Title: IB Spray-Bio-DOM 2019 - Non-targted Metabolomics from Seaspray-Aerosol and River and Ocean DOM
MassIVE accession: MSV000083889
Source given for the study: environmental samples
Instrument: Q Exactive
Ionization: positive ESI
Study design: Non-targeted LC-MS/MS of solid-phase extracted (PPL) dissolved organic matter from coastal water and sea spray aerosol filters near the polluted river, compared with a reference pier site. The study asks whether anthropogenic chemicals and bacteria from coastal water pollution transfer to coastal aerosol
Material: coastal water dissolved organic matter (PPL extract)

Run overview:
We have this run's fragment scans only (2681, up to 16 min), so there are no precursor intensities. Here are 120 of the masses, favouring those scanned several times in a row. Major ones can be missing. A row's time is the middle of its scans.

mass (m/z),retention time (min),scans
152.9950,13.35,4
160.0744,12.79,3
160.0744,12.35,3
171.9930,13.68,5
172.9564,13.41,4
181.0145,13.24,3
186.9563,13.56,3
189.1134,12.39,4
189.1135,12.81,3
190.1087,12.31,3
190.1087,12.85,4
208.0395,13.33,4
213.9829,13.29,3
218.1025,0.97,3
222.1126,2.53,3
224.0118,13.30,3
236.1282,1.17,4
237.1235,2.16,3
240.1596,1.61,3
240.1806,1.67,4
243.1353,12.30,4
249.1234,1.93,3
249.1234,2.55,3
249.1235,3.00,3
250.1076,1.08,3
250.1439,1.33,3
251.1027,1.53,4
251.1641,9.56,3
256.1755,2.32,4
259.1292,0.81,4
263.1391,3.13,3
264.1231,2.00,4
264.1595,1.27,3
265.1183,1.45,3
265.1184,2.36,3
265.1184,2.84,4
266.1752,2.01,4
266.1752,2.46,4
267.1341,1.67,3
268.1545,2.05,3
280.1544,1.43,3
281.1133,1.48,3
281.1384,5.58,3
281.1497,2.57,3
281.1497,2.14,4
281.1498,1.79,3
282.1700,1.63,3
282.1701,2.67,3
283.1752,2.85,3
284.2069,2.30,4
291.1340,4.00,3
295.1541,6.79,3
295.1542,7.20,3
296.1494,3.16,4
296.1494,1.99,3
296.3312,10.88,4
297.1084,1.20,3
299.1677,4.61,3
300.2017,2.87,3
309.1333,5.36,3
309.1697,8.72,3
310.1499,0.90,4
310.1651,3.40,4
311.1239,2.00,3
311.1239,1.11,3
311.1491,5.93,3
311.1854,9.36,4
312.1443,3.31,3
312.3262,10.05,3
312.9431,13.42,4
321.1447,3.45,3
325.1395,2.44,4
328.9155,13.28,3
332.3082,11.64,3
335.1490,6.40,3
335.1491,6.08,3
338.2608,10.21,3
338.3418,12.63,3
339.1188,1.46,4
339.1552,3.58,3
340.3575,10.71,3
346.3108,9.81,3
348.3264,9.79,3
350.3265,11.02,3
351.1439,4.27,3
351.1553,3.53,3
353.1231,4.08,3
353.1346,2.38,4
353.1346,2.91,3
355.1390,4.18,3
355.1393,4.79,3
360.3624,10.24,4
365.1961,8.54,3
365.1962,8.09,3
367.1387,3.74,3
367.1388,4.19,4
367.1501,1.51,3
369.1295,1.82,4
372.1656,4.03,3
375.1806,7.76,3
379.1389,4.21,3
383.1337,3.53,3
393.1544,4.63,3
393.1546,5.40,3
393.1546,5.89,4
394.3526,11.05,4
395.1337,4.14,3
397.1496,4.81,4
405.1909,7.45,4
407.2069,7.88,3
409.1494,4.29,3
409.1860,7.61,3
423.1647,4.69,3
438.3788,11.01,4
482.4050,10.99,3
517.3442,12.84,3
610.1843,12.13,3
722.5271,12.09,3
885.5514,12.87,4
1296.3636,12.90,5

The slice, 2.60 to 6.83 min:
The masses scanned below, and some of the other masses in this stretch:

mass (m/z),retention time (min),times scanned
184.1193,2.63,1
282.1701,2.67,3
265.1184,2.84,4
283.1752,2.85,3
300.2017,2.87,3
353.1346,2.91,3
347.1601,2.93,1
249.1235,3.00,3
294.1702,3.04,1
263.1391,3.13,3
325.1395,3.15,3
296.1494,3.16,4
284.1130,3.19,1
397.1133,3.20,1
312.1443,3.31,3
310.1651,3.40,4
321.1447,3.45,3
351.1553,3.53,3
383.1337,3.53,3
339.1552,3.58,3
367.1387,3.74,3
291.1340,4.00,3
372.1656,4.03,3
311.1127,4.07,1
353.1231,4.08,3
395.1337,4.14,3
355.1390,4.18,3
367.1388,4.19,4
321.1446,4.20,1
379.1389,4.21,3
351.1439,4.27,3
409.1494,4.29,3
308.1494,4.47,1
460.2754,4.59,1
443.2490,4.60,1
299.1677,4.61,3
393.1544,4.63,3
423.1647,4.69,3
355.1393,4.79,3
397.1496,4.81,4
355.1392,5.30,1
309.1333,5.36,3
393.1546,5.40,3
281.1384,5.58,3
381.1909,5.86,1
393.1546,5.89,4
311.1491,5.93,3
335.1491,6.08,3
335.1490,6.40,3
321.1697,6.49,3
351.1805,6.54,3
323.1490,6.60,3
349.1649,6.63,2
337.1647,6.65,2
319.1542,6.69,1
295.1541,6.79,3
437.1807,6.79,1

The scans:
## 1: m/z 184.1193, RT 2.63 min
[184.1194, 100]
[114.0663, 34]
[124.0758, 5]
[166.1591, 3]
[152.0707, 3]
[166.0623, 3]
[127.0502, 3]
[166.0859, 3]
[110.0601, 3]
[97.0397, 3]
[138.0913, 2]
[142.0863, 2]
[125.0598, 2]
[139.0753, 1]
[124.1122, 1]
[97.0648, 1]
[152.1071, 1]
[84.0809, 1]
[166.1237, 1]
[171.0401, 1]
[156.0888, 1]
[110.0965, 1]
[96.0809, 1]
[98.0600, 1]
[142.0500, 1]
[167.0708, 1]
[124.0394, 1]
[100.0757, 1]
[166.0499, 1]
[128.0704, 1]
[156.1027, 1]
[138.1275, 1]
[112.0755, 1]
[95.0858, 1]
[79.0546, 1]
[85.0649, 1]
Tentatively Simazine-2-hydroxy, CCNc1nc(O)nc(NCC)n1 (C7H13N5O, [M+H]+). Estimated probability 0.51. Class: Triazines.
Possible structures for C7H13N5O [M+H]+ (probability): Simazine-2-hydroxy, CCNc1nc(O)nc(NCC)n1: 0.51; not listed: 0.49
Peak formulas, by exact mass: 184.1194 C7H14N5O+ precursor; 114.0663 C4H8N3O+ (C3H6N2 lost); 97.0397 C4H5N2O+ (C3H9N3 lost)

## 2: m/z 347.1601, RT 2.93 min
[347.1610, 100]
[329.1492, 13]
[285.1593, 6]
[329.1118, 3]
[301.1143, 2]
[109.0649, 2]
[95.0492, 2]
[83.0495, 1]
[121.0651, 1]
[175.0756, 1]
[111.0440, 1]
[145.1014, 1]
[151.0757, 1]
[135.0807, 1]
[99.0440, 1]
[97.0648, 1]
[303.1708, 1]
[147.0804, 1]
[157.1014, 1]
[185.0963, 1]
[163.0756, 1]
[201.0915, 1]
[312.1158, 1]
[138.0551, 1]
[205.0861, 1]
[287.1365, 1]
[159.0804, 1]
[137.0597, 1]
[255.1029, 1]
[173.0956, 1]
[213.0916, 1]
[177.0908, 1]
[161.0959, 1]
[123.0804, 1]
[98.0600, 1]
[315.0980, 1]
C18H23N2O5+; most likely C18H22N2O5 as [M+H]+. No structure assigned. This scan alone may not settle the call. Estimated probability 0.72.
Peak formulas, by exact mass: 347.1610 C18H23N2O5+ precursor; 329.1492 C18H21N2O4+ (H2O lost); 303.1708 C17H23N2O3+ (CO2 lost); 285.1593 C17H21N2O2+ (CH2O3 lost); 213.0916 C14H13O2+ (C4H10N2O3 lost); 205.0861 C12H13O3+ (C6H10N2O2 lost); 201.0915 C13H13O2+ (C5H10N2O3 lost); 185.0963 C13H13O+ (C5H10N2O4 lost); 177.0908 C11H13O2+ (C7H10N2O3 lost); 175.0756 C11H11O2+ (C7H12N2O3 lost); 173.0956 C12H13O+ (C6H10N2O4 lost); 163.0756 C10H11O2+ (C8H12N2O3 lost); 161.0959 C11H13O+ (C7H10N2O4 lost); 159.0804 C11H11O+ (C7H12N2O4 lost); 157.1014 C12H13+ (C6H10N2O5 lost); 151.0757 C9H11O2+ (C9H12N2O3 lost); 147.0804 C10H11O+; 138.0551 C7H8NO2+; 137.0597 C8H9O2+; 135.0807 C9H11O+; 123.0804 C8H11O+; 121.0651 C8H9O+; 111.0440 C6H7O2+; 109.0649 C7H9O+; 99.0440 C5H7O2+; 98.0600 C5H8NO+; 97.0648 C6H9O+; 95.0492 C6H7O+; 83.0495 C5H7O+

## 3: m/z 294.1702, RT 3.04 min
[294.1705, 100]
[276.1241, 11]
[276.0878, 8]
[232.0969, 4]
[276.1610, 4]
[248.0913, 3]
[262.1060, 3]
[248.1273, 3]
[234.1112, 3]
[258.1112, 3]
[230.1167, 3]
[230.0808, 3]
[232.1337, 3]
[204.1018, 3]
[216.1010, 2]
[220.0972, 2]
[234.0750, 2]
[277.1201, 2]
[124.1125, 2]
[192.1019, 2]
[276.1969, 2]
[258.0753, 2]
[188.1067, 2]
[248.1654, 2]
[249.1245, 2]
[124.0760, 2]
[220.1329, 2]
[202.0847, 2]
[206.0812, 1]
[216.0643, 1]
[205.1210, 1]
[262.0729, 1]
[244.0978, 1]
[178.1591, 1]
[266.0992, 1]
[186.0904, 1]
Tentative composition C16H24NO4+.

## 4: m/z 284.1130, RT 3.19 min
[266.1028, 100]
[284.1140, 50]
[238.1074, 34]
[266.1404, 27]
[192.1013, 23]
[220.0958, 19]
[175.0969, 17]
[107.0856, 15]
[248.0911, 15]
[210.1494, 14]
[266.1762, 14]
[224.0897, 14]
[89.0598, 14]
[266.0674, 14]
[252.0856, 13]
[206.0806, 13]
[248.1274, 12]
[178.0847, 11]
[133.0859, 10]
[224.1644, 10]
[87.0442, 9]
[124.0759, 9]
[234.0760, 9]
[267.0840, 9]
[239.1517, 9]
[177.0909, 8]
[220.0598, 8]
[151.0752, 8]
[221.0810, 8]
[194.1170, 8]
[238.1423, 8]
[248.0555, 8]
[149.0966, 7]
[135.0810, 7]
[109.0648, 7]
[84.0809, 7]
C13H18NO6+; most likely C13H17NO6 as [M+H]+. No structure assigned. Estimated probability 0.97.
Peak formulas, by exact mass: 284.1140 C13H18NO6+ precursor; 266.1028 C13H16NO5+ (H2O lost); 248.0911 C13H14NO4+ (2 H2O lost); 238.1074 C12H16NO4+ (CH2O2 lost); 234.0760 C12H12NO4+; 221.0810 C12H13O4+ (CH5NO2 lost); 220.0598 C11H10NO4+; 206.0806 C11H12NO3+ (C2H6O3 lost); 194.1170 C11H16NO2+ (C2H2O4 lost); 192.1013 C11H14NO2+ (C2H4O4 lost); 177.0909 C11H13O2+ (C2H5NO4 lost); 175.0969 C8H15O4+ (C5H3NO2 lost); 151.0752 C9H11O2+ (C4H7NO4 lost); 149.0966 C10H13O+ (C3H5NO5 lost); 135.0810 C9H11O+ (C4H7NO5 lost); 133.0859 C6H13O3+ (C7H5NO3 lost); 124.0759 C7H10NO+ (C6H8O5 lost); 109.0648 C7H9O+ (C6H9NO5 lost); 107.0856 C8H11+ (C5H7NO6 lost); 89.0598 C4H9O2+ (C9H9NO4 lost); 87.0442 C4H7O2+ (C9H11NO4 lost); 84.0809 C5H10N+

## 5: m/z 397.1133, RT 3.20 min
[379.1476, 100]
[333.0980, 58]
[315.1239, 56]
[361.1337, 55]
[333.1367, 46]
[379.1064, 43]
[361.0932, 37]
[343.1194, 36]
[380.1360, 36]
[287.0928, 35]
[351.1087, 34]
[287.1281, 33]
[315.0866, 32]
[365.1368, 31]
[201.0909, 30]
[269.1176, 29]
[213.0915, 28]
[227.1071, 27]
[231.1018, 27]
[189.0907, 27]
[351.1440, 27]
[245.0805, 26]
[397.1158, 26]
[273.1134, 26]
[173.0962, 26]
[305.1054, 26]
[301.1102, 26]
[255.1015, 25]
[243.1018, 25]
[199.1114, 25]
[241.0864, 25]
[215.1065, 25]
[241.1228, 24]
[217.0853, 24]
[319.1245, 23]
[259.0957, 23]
Tentative composition C18H21O10+. Estimated probability 0.64.
Peak formulas, by exact mass: 397.1158 C18H21O10+ precursor; 351.1087 C17H19O8+ (CH2O2 lost); 333.0980 C17H17O7+ (CH2O2 + H2O lost); 315.0866 C17H15O6+; 259.0957 C15H15O4+ (C3H6O6 lost); 255.1015 C16H15O3+ (C2H6O7 lost); 245.0805 C14H13O4+ (C4H8O6 lost); 243.1018 C15H15O3+ (C3H6O7 lost); 241.1228 C16H17O2+ (C2H4O8 lost); 241.0864 C15H13O3+ (C3H8O7 lost); 231.1018 C14H15O3+ (C4H6O7 lost); 227.1071 C15H15O2+ (C3H6O8 lost); 217.0853 C13H13O3+ (C5H8O7 lost); 215.1065 C14H15O2+ (C4H6O8 lost); 213.0915 C14H13O2+ (C4H8O8 lost); 201.0909 C13H13O2+ (C5H8O8 lost); 199.1114 C14H15O+ (C4H6O9 lost); 189.0907 C12H13O2+; 173.0962 C12H13O+

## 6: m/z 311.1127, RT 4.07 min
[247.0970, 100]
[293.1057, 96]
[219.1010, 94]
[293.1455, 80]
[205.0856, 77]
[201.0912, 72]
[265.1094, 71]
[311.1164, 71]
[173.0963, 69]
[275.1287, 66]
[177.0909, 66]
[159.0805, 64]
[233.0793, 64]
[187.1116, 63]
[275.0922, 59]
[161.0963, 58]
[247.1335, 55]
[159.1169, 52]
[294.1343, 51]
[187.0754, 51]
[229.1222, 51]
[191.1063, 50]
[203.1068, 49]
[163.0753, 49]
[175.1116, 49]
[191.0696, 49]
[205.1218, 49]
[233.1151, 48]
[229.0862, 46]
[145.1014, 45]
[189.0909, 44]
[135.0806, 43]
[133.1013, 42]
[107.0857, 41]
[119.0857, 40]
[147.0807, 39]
Likely calcium adduct ion: CaC9H23N2O7+. Estimated probability 0.56.

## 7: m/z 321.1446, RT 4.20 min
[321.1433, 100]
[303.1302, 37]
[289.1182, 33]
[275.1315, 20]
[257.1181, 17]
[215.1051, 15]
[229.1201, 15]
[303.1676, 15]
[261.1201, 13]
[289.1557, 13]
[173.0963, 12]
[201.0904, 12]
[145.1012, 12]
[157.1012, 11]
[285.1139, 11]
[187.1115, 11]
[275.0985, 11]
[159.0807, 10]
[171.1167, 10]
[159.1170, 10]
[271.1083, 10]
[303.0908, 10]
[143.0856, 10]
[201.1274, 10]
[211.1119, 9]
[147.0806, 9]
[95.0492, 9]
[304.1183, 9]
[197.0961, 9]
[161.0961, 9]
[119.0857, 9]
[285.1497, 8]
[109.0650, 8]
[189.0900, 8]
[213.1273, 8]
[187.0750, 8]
Tentative composition C16H21N2O5+. Estimated probability 0.57.
Possible structures for C16H20N2O5 [M+H]+ (probability): CC1CCC2C(OC(=O)C23CCN=N3)C(C)(O)C12C=CC(=O)O2: 0.10; CC1CCC2C(OC(=O)C23CCN=N3)C2(C)OC(=O)C=CC12O: 0.08; not listed: 0.82
Peak formulas, by exact mass: 321.1433 C16H21N2O5+ precursor; 304.1183 C16H18NO5+ (NH3 lost); 289.1182 C15H17N2O4+ (CH4O lost); 271.1083 C15H15N2O3+; 213.1273 C15H17O+ (CH4N2O4 lost); 211.1119 C15H15O+ (CH6N2O4 lost); 201.1274 C14H17O+ (C2H4N2O4 lost); 201.0904 C13H13O2+ (C3H8N2O3 lost); 197.0961 C14H13O+ (C2H8N2O4 lost); 187.1115 C13H15O+ (C3H6N2O4 lost); 187.0750 C12H11O2+ (C4H10N2O3 lost); 173.0963 C12H13O+ (C4H8N2O4 lost); 171.1167 C13H15+ (C3H6N2O5 lost); 161.0961 C11H13O+ (C5H8N2O4 lost); 159.1170 C12H15+ (C4H6N2O5 lost); 159.0807 C11H11O+ (C5H10N2O4 lost); 157.1012 C12H13+ (C4H8N2O5 lost); 147.0806 C10H11O+ (C6H10N2O4 lost); 143.0856 C11H11+ (C5H10N2O5 lost); 119.0857 C9H11+; 109.0650 C7H9O+; 95.0492 C6H7O+

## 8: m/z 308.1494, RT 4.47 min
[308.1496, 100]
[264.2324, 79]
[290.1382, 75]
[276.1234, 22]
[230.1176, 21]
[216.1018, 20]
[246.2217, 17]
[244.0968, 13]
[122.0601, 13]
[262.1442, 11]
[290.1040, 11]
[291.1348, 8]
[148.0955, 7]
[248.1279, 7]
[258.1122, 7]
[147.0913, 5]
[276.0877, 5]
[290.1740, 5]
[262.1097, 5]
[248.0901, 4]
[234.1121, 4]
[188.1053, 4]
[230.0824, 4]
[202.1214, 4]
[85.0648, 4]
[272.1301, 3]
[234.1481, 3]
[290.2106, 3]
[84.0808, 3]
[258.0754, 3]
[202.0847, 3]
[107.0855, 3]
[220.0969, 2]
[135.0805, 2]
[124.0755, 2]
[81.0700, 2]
C16H22NO5+; most likely C16H21NO5 as [M+H]+. No structure assigned. Estimated probability 0.93.
Peak formulas, by exact mass: 308.1496 C16H22NO5+ precursor; 290.1382 C16H20NO4+ (H2O lost); 276.1234 C15H18NO4+ (CH4O lost); 262.1442 C15H20NO3+ (CH2O2 lost); 258.1122 C15H16NO3+; 248.1279 C14H18NO3+ (C2H4O2 lost); 244.0968 C14H14NO3+; 234.1481 C14H20NO2+ (C2H2O3 lost); 234.1121 C13H16NO3+ (C3H6O2 lost); 230.1176 C14H16NO2+ (C2H6O3 lost); 216.1018 C13H14NO2+ (C3H8O3 lost); 122.0601 C7H8NO+ (C9H14O4 lost); 85.0648 C5H9O+

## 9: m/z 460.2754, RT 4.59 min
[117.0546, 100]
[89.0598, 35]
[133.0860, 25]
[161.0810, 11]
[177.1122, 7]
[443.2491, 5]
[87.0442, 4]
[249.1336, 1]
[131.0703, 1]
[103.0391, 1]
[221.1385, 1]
Likely COC(=O)COCCOCCOCCOCCOCCOCCOCCOCCO (C19H38O11, [M+NH4]+). Estimated probability 0.74. Class: Carboxylic acids and derivatives.
Possible structures for C19H38O11 [M+NH4]+ (probability): COC(=O)COCCOCCOCCOCCOCCOCCOCCOCCO: 0.74; O=C(O)CCOCCOCCOCCOCCOCCOCCOCCOCCO: 0.05; not listed: 0.21
Peak formulas, by exact mass: 443.2491 C19H39O11+ (NH3 lost); 177.1122 C8H17O4+ from *CCOCCOCCOCCO; 161.0810 C7H13O4+; 133.0860 C6H13O3+ from *CCOCCOCCO; 117.0546 C5H9O3+; 89.0598 C4H9O2+ from *CCOCCO

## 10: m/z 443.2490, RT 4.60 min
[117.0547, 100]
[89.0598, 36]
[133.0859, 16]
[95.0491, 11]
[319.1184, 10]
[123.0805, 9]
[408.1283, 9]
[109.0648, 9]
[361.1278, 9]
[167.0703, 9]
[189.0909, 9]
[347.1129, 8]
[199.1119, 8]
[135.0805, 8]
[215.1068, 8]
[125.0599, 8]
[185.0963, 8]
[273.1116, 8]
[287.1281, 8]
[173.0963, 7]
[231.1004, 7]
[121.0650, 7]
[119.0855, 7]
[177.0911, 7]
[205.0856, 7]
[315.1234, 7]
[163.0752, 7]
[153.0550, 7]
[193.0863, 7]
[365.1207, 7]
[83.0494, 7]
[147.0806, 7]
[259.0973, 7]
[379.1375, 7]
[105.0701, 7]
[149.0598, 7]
Comes out with scan 9, and together they fit one molecule, C19H38O11, as [M+NH4]+ there and [M+H]+ here. Going by this scan only: Tentatively O=C(O)CCOCCOCCOCCOCCOCCOCCOCCOCCO (C19H38O11, [M+H]+). Estimated probability 0.69.
Possible structures for C19H38O11 [M+H]+ (probability): O=C(O)CCOCCOCCOCCOCCOCCOCCOCCOCCO: 0.69; not listed: 0.31
Peak formulas, by exact mass: 215.1068 C14H15O2+; 205.0856 C12H13O3+; 199.1119 C14H15O+; 193.0863 C11H13O3+; 189.0909 C12H13O2+; 185.0963 C13H13O+; 177.0911 C11H13O2+; 173.0963 C12H13O+; 167.0703 C9H11O3+; 163.0752 C10H11O2+; 153.0550 C8H9O3+; 149.0598 C9H9O2+; 147.0806 C10H11O+; 135.0805 C9H11O+; 133.0859 C6H13O3+; 125.0599 C7H9O2+; 123.0805 C8H11O+; 121.0650 C8H9O+; 119.0855 C9H11+; 117.0547 C5H9O3+; 109.0648 C7H9O+; 105.0701 C8H9+; 95.0491 C6H7O+; 89.0598 C4H9O2+; 83.0494 C5H7O+

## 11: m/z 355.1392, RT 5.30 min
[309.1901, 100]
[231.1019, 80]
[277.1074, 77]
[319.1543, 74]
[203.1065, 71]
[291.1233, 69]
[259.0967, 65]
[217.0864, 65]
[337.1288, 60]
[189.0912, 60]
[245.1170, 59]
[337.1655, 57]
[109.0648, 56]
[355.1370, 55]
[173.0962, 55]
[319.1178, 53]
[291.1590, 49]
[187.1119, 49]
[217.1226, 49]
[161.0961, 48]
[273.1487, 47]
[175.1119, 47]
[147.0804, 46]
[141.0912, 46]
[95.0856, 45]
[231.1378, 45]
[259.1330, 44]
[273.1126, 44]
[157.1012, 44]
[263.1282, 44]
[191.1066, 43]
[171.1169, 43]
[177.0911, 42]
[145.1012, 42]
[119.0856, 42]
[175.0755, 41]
C17H23O8+; most likely C17H22O8 as [M+H]+. No structure assigned. Estimated probability 0.95.
Peak formulas, by exact mass: 355.1370 C17H23O8+ precursor; 337.1288 C17H21O7+ (H2O lost); 319.1178 C17H19O6+ (2 H2O lost); 291.1233 C16H19O5+ (CH2O2 + H2O lost); 277.1074 C15H17O5+ (C2H6O3 lost); 273.1126 C16H17O4+; 263.1282 C15H19O4+ (C2H4O4 lost); 259.1330 C16H19O3+ (CH4O5 lost); 259.0967 C15H15O4+; 245.1170 C15H17O3+ (C2H6O5 lost); 231.1378 C15H19O2+ (C2H4O6 lost); 231.1019 C14H15O3+ (C3H8O5 lost); 217.1226 C14H17O2+ (C3H6O6 lost); 217.0864 C13H13O3+ (C4H10O5 lost); 203.1065 C13H15O2+ (C4H8O6 lost); 191.1066 C12H15O2+ (C5H8O6 lost); 189.0912 C12H13O2+ (C5H10O6 lost); 187.1119 C13H15O+ (C4H8O7 lost); 177.0911 C11H13O2+ (C6H10O6 lost); 175.1119 C12H15O+ (C5H8O7 lost); 175.0755 C11H11O2+ (C6H12O6 lost); 173.0962 C12H13O+ (C5H10O7 lost); 171.1169 C13H15+ (C4H8O8 lost); 161.0961 C11H13O+ (C6H10O7 lost); 157.1012 C12H13+ (C5H10O8 lost); 147.0804 C10H11O+; 141.0912 C8H13O2+; 119.0856 C9H11+; 109.0648 C7H9O+; 95.0856 C7H11+

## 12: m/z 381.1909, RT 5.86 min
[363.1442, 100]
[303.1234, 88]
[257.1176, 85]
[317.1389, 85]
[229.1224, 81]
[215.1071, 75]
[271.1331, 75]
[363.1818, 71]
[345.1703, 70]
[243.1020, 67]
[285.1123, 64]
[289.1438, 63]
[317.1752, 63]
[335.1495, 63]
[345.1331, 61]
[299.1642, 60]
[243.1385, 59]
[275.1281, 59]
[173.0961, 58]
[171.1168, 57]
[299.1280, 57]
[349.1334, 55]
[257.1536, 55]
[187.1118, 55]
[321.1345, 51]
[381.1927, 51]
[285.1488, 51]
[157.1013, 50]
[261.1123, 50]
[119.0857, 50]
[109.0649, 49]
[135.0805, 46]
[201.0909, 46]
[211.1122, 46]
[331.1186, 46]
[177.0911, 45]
C20H29O7+; most likely C20H28O7 as [M+H]+. No structure assigned. Estimated probability 0.89.
Peak formulas, by exact mass: 381.1927 C20H29O7+ precursor; 345.1703 C20H25O5+ (2 H2O lost); 335.1495 C18H23O6+ (C2H6O lost); 321.1345 C17H21O6+ (C3H8O lost); 317.1752 C19H25O4+ (CH2O2 + H2O lost); 317.1389 C18H21O5+; 303.1234 C17H19O5+; 299.1642 C19H23O3+; 299.1280 C18H19O4+; 289.1438 C17H21O4+ (C3H8O3 lost); 285.1488 C18H21O3+; 285.1123 C17H17O4+; 275.1281 C16H19O4+ (C4H10O3 lost); 271.1331 C17H19O3+; 261.1123 C15H17O4+ (C5H12O3 lost); 257.1536 C17H21O2+ (C3H8O5 lost); 243.1385 C16H19O2+ (C4H10O5 lost); 229.1224 C15H17O2+ (C5H12O5 lost); 215.1071 C14H15O2+ (C6H14O5 lost); 201.0909 C13H13O2+ (C7H16O5 lost); 187.1118 C13H15O+ (C7H14O6 lost); 177.0911 C11H13O2+; 173.0961 C12H13O+; 171.1168 C13H15+; 157.1013 C12H13+; 135.0805 C9H11O+; 119.0857 C9H11+; 109.0649 C7H9O+

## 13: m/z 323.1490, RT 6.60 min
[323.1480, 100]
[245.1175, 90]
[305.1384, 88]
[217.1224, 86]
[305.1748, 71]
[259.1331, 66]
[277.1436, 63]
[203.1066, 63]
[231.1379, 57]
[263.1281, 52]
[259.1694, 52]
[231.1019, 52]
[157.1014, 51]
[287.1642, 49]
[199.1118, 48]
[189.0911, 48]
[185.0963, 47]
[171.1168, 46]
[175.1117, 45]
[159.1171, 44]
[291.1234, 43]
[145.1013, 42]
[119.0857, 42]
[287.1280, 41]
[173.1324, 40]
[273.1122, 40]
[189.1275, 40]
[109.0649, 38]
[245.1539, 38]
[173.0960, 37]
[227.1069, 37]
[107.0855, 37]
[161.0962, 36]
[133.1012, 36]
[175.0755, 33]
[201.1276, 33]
C17H23O6+; most likely C17H22O6 as [M+H]+. No structure assigned. Estimated probability 0.91.
Peak formulas, by exact mass: 323.1480 C17H23O6+ precursor; 305.1384 C17H21O5+ (H2O lost); 291.1234 C16H19O5+ (CH4O lost); 287.1280 C17H19O4+ (2 H2O lost); 277.1436 C16H21O4+ (CH2O2 lost); 273.1122 C16H17O4+; 263.1281 C15H19O4+ (C2H4O2 lost); 259.1331 C16H19O3+ (CH2O2 + H2O lost); 245.1539 C16H21O2+ (CH2O4 lost); 245.1175 C15H17O3+ (C2H6O3 lost); 231.1379 C15H19O2+ (C2H4O4 lost); 231.1019 C14H15O3+ (C3H8O3 lost); 227.1069 C15H15O2+; 217.1224 C14H17O2+ (C3H6O4 lost); 203.1066 C13H15O2+ (C4H8O4 lost); 201.1276 C14H17O+ (C3H6O5 lost); 199.1118 C14H15O+ (C3H8O5 lost); 189.1275 C13H17O+ (C4H6O5 lost); 189.0911 C12H13O2+ (C5H10O4 lost); 185.0963 C13H13O+ (C4H10O5 lost); 175.1117 C12H15O+ (C5H8O5 lost); 175.0755 C11H11O2+ (C6H12O4 lost); 173.1324 C13H17+ (C4H6O6 lost); 173.0960 C12H13O+ (C5H10O5 lost); 171.1168 C13H15+ (C4H8O6 lost); 161.0962 C11H13O+ (C6H10O5 lost); 159.1171 C12H15+ (C5H8O6 lost); 157.1014 C12H13+ (C5H10O6 lost); 133.1012 C10H13+ (C7H10O6 lost); 119.0857 C9H11+; 109.0649 C7H9O+; 107.0855 C8H11+

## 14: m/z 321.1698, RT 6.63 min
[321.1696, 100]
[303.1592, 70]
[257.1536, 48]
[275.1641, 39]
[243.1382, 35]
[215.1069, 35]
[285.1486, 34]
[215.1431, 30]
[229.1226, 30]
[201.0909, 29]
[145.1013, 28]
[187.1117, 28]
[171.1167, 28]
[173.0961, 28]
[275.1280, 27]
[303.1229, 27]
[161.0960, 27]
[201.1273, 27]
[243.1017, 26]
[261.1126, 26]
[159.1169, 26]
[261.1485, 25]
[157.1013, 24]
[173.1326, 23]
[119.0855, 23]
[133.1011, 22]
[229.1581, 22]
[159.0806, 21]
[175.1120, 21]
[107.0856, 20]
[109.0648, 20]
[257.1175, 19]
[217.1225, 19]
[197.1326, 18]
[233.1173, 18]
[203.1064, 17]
C18H25O5+; most likely C18H24O5 as [M+H]+. No structure assigned. Estimated probability 0.89.
Peak formulas, by exact mass: 321.1696 C18H25O5+ precursor; 303.1592 C18H23O4+ (H2O lost); 285.1486 C18H21O3+ (2 H2O lost); 275.1641 C17H23O3+ (CH2O2 lost); 275.1280 C16H19O4+ (C2H6O lost); 261.1485 C16H21O3+ (C2H4O2 lost); 261.1126 C15H17O4+ (C3H8O lost); 257.1536 C17H21O2+ (CH2O2 + H2O lost); 257.1175 C16H17O3+; 243.1382 C16H19O2+ (C2H6O3 lost); 243.1017 C15H15O3+; 233.1173 C14H17O3+ (C4H8O2 lost); 229.1581 C16H21O+ (C2H4O4 lost); 229.1226 C15H17O2+ (C3H8O3 lost); 217.1225 C14H17O2+ (C4H8O3 lost); 215.1431 C15H19O+ (C3H6O4 lost); 215.1069 C14H15O2+ (C4H10O3 lost); 203.1064 C13H15O2+ (C5H10O3 lost); 201.1273 C14H17O+ (C4H8O4 lost); 201.0909 C13H13O2+ (C5H12O3 lost); 197.1326 C15H17+ (C3H8O5 lost); 187.1117 C13H15O+ (C5H10O4 lost); 175.1120 C12H15O+ (C6H10O4 lost); 173.1326 C13H17+ (C5H8O5 lost); 173.0961 C12H13O+ (C6H12O4 lost); 171.1167 C13H15+ (C5H10O5 lost); 161.0960 C11H13O+ (C7H12O4 lost); 159.1169 C12H15+ (C6H10O5 lost); 159.0806 C11H11O+ (C7H14O4 lost); 157.1013 C12H13+ (C6H12O5 lost); 133.1011 C10H13+ (C8H12O5 lost); 119.0855 C9H11+; 109.0648 C7H9O+; 107.0856 C8H11+

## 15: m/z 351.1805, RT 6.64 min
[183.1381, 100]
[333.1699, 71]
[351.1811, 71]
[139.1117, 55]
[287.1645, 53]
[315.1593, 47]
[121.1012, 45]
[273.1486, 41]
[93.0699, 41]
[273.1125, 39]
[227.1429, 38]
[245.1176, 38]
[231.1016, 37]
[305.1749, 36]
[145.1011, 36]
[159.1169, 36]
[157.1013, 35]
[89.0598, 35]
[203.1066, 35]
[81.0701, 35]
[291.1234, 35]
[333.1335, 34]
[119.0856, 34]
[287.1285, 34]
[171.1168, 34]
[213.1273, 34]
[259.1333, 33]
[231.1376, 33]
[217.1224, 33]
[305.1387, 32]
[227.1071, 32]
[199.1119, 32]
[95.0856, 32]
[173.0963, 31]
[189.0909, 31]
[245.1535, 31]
C19H27O6+; most likely C19H26O6 as [M+H]+. No structure assigned. Estimated probability 0.85.
Peak formulas, by exact mass: 351.1811 C19H27O6+ precursor; 333.1699 C19H25O5+ (H2O lost); 315.1593 C19H23O4+ (2 H2O lost); 305.1749 C18H25O4+ (CH2O2 lost); 305.1387 C17H21O5+ (C2H6O lost); 291.1234 C16H19O5+ (C3H8O lost); 287.1645 C18H23O3+ (CH2O2 + H2O lost); 287.1285 C17H19O4+; 273.1486 C17H21O3+ (C2H6O3 lost); 273.1125 C16H17O4+; 259.1333 C16H19O3+ (C3H8O3 lost); 245.1535 C16H21O2+ (C3H6O4 lost); 245.1176 C15H17O3+ (C4H10O3 lost); 231.1376 C15H19O2+ (C4H8O4 lost); 231.1016 C14H15O3+ (C5H12O3 lost); 227.1429 C16H19O+ (C3H8O5 lost); 217.1224 C14H17O2+ (C5H10O4 lost); 213.1273 C15H17O+ (C4H10O5 lost); 203.1066 C13H15O2+ (C6H12O4 lost); 199.1119 C14H15O+ (C5H12O5 lost); 189.0909 C12H13O2+ (C7H14O4 lost); 183.1381 C11H19O2+ (C8H8O4 lost); 173.0963 C12H13O+ (C7H14O5 lost); 171.1168 C13H15+ (C6H12O6 lost); 159.1169 C12H15+ (C7H12O6 lost); 157.1013 C12H13+ (C7H14O6 lost); 139.1117 C9H15O+; 121.1012 C9H13+; 119.0856 C9H11+; 95.0856 C7H11+; 93.0699 C7H9+; 89.0598 C4H9O2+; 81.0701 C6H9+

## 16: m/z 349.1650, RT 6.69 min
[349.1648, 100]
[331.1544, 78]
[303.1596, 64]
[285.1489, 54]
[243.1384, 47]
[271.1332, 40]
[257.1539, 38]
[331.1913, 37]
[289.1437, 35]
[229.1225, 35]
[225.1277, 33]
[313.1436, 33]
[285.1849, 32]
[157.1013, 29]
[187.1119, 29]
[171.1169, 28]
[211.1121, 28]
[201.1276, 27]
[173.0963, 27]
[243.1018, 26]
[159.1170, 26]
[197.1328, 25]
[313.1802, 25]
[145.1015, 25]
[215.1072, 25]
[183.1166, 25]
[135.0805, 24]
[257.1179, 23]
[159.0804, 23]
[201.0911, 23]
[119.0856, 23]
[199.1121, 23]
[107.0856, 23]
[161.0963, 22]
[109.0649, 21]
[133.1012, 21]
C19H25O6+; most likely C19H24O6 as [M+H]+. No structure assigned. Estimated probability 0.87.
Peak formulas, by exact mass: 349.1648 C19H25O6+ precursor; 331.1544 C19H23O5+ (H2O lost); 313.1436 C19H21O4+ (2 H2O lost); 303.1596 C18H23O4+ (CH2O2 lost); 289.1437 C17H21O4+ (C2H4O2 lost); 285.1489 C18H21O3+ (CH2O2 + H2O lost); 271.1332 C17H19O3+ (C2H6O3 lost); 257.1539 C17H21O2+ (C2H4O4 lost); 257.1179 C16H17O3+ (C3H8O3 lost); 243.1384 C16H19O2+ (C3H6O4 lost); 243.1018 C15H15O3+ (C4H10O3 lost); 229.1225 C15H17O2+ (C4H8O4 lost); 225.1277 C16H17O+ (C3H8O5 lost); 215.1072 C14H15O2+ (C5H10O4 lost); 211.1121 C15H15O+ (C4H10O5 lost); 201.1276 C14H17O+ (C5H8O5 lost); 201.0911 C13H13O2+ (C6H12O4 lost); 199.1121 C14H15O+ (C5H10O5 lost); 197.1328 C15H17+ (C4H8O6 lost); 187.1119 C13H15O+ (C6H10O5 lost); 183.1166 C14H15+ (C5H10O6 lost); 173.0963 C12H13O+ (C7H12O5 lost); 171.1169 C13H15+ (C6H10O6 lost); 161.0963 C11H13O+ (C8H12O5 lost); 159.1170 C12H15+ (C7H10O6 lost); 159.0804 C11H11O+ (C8H14O5 lost); 157.1013 C12H13+ (C7H12O6 lost); 135.0805 C9H11O+; 133.1012 C10H13+; 119.0856 C9H11+; 109.0649 C7H9O+; 107.0856 C8H11+

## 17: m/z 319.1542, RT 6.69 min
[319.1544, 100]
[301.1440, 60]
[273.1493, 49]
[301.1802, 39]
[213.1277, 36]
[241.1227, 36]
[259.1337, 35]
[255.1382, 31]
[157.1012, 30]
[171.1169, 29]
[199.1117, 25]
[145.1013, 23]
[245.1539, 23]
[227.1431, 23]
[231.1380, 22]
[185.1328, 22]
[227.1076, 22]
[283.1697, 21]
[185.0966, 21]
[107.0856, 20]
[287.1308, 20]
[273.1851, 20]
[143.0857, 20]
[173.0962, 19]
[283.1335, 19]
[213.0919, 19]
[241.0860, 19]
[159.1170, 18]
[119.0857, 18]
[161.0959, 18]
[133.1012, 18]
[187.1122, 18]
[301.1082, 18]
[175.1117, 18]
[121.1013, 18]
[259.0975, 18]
Ion formula C18H23O5+; adduct and structure open. Estimated probability 1.00.
Peak formulas, by exact mass: 319.1544 C18H23O5+ precursor; 301.1440 C18H21O4+ (H2O lost); 283.1335 C18H19O3+ (2 H2O lost); 273.1493 C17H21O3+ (CH2O2 lost); 259.1337 C16H19O3+ (C2H4O2 lost); 259.0975 C15H15O4+ (C3H8O lost); 255.1382 C17H19O2+ (CH2O2 + H2O lost); 245.1539 C16H21O2+ (C2H2O3 lost); 241.1227 C16H17O2+ (C2H6O3 lost); 241.0860 C15H13O3+; 231.1380 C15H19O2+ (C3H4O3 lost); 227.1431 C16H19O+ (C2H4O4 lost); 227.1076 C15H15O2+ (C3H8O3 lost); 213.1277 C15H17O+ (C3H6O4 lost); 213.0919 C14H13O2+ (C4H10O3 lost); 199.1117 C14H15O+ (C4H8O4 lost); 187.1122 C13H15O+ (C5H8O4 lost); 185.1328 C14H17+ (C4H6O5 lost); 185.0966 C13H13O+ (C5H10O4 lost); 175.1117 C12H15O+ (C6H8O4 lost); 173.0962 C12H13O+ (C6H10O4 lost); 171.1169 C13H15+ (C5H8O5 lost); 161.0959 C11H13O+ (C7H10O4 lost); 159.1170 C12H15+ (C6H8O5 lost); 157.1012 C12H13+ (C6H10O5 lost); 143.0857 C11H11+ (C7H12O5 lost); 133.1012 C10H13+ (C8H10O5 lost); 121.1013 C9H13+ (C9H10O5 lost); 119.0857 C9H11+; 107.0856 C8H11+

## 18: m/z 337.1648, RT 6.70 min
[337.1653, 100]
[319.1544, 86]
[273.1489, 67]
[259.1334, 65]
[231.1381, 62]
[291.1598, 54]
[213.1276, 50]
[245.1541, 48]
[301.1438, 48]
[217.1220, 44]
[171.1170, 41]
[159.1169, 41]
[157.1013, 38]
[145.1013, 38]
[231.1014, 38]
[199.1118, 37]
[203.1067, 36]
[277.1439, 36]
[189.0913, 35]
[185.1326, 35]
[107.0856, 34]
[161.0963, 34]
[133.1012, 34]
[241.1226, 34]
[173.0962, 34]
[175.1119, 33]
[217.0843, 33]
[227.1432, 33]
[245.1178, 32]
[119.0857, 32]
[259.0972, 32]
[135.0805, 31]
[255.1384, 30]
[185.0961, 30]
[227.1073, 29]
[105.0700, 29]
C18H25O6+; most likely C18H24O6 as [M+H]+. No structure assigned. Estimated probability 0.94.
Peak formulas, by exact mass: 337.1653 C18H25O6+ precursor; 319.1544 C18H23O5+ (H2O lost); 301.1438 C18H21O4+ (2 H2O lost); 291.1598 C17H23O4+ (CH2O2 lost); 277.1439 C16H21O4+ (C2H4O2 lost); 273.1489 C17H21O3+ (CH2O2 + H2O lost); 259.1334 C16H19O3+ (C2H6O3 lost); 259.0972 C15H15O4+; 255.1384 C17H19O2+; 245.1541 C16H21O2+ (C2H4O4 lost); 245.1178 C15H17O3+ (C3H8O3 lost); 241.1226 C16H17O2+; 231.1381 C15H19O2+ (C3H6O4 lost); 231.1014 C14H15O3+ (C4H10O3 lost); 227.1432 C16H19O+ (C2H6O5 lost); 227.1073 C15H15O2+; 217.1220 C14H17O2+ (C4H8O4 lost); 213.1276 C15H17O+ (C3H8O5 lost); 203.1067 C13H15O2+ (C5H10O4 lost); 199.1118 C14H15O+ (C4H10O5 lost); 189.0913 C12H13O2+ (C6H12O4 lost); 185.1326 C14H17+ (C4H8O6 lost); 185.0961 C13H13O+ (C5H12O5 lost); 175.1119 C12H15O+ (C6H10O5 lost); 173.0962 C12H13O+ (C6H12O5 lost); 171.1170 C13H15+ (C5H10O6 lost); 161.0963 C11H13O+ (C7H12O5 lost); 159.1169 C12H15+ (C6H10O6 lost); 157.1013 C12H13+ (C6H12O6 lost); 135.0805 C9H11O+; 133.1012 C10H13+; 119.0857 C9H11+; 107.0856 C8H11+; 105.0700 C8H9+

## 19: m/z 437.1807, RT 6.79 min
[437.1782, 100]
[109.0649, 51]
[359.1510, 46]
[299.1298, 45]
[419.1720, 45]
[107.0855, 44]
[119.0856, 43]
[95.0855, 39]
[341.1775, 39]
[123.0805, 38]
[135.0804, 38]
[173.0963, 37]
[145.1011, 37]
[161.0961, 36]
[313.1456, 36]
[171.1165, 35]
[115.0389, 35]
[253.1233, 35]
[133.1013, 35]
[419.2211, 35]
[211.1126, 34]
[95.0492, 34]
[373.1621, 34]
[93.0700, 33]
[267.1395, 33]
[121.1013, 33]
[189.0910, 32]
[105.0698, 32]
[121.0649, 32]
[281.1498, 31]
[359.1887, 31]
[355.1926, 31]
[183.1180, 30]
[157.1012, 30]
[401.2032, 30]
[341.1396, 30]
C22H29O9+; most likely C22H28O9 as [M+H]+. No structure assigned. Estimated probability 0.71.
Possible structures for C22H28O9 [M+H]+ (probability): holocanthone, CC(=O)OC1C(=O)OC2CC3C(C)=CC(=O)C(O)C3(C)C3C4(O)OCC23C1C(C)C4O: 0.06; Samaderine X, CC(=O)OC1C(=O)OC2CC3C(C)=CC(=O)C(O)C3(C)C3C(O)C(O)C4(C)OCC23C14: 0.04; not listed: 0.90
Peak formulas, by exact mass: 437.1782 C22H29O9+ precursor; 341.1396 C20H21O5+; 253.1233 C17H17O2+ (C5H12O7 lost); 211.1126 C15H15O+; 189.0910 C12H13O2+; 173.0963 C12H13O+; 171.1165 C13H15+; 161.0961 C11H13O+; 157.1012 C12H13+; 135.0804 C9H11O+; 133.1013 C10H13+; 123.0805 C8H11O+; 121.1013 C9H13+; 121.0649 C8H9O+; 119.0856 C9H11+; 115.0389 C5H7O3+; 109.0649 C7H9O+; 107.0855 C8H11+; 105.0698 C8H9+; 95.0855 C7H11+; 95.0492 C6H7O+; 93.0700 C7H9+

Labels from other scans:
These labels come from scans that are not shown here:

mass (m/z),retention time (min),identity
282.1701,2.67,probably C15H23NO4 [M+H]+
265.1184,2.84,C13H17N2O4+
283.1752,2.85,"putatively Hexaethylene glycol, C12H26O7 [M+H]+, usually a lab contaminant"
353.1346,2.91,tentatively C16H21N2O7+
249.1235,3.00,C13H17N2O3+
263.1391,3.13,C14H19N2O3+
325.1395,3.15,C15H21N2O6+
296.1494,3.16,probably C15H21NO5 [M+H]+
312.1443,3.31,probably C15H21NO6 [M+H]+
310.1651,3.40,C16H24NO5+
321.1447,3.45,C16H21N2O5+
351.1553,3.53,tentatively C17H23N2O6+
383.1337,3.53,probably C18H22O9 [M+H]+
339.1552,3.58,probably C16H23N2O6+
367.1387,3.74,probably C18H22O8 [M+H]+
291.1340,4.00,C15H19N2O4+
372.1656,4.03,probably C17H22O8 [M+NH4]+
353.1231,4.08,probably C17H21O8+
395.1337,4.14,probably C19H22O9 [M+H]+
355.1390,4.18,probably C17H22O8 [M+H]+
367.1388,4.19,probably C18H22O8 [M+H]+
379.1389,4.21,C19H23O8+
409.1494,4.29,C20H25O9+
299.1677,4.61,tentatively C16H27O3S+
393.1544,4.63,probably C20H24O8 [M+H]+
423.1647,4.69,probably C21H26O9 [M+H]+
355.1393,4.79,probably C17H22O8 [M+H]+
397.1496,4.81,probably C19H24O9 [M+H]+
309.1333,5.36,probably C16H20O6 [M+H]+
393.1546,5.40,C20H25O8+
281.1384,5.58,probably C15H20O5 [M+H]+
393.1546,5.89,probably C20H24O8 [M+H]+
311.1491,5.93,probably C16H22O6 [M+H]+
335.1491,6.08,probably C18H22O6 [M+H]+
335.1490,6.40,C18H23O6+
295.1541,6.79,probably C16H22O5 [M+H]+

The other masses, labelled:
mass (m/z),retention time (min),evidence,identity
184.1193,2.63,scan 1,"tentatively Simazine-2-hydroxy, C7H13N5O [M+H]+"
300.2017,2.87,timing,"probably [M+NH4]+ of the molecule that gives 283.1752 (putatively Hexaethylene glycol), usually a lab contaminant"
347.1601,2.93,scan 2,probably C18H22N2O5 [M+H]+
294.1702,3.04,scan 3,tentatively C16H24NO4+
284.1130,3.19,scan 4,probably C13H17NO6 [M+H]+
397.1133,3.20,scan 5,tentatively C18H21O10+
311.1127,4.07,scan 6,probably a calcium adduct ion
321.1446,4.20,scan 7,tentatively C16H21N2O5+
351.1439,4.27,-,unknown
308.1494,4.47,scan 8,probably C16H21NO5 [M+H]+
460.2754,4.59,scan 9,"likely COC(=O)COCCOCCOCCOCCOCCOCCOCCOCCO, C19H38O11 [M+NH4]+, usually a lab contaminant"
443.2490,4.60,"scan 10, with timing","tentatively O=C(O)CCOCCOCCOCCOCCOCCOCCOCCOCCO, C19H38O11 [M+H]+, usually a lab contaminant, though it may just be [M+H]+ of the molecule that gives 460.2754 (likely COC(=O)COCCOCCOCCOCCOCCOCCOCCOCCO), usually a lab contaminant"
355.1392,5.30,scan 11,probably C17H22O8 [M+H]+
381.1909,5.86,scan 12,probably C20H28O7 [M+H]+
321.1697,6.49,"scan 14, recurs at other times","probably C18H24O5 [M+H]+ (perhaps background, or a peak's tail)"
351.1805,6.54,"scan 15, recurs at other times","probably C19H26O6 [M+H]+ (perhaps background, or a peak's tail)"
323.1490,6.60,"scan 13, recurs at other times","probably C17H22O6 [M+H]+ (perhaps background, or a peak's tail)"
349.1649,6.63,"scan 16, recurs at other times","probably C19H24O6 [M+H]+ (perhaps background, or a peak's tail)"
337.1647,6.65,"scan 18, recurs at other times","probably C18H24O6 [M+H]+ (perhaps background, or a peak's tail)"
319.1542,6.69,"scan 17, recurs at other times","C18H23O5+ (perhaps background, or a peak's tail)"
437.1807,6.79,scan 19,probably C22H28O9 [M+H]+

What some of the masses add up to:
- At 2.85 min, 2 masses probably come from one molecule, putatively Hexaethylene glycol (C12H26O7), usually a lab contaminant: 283.1752 [M+H]+ and 300.2017 [M+NH4]+.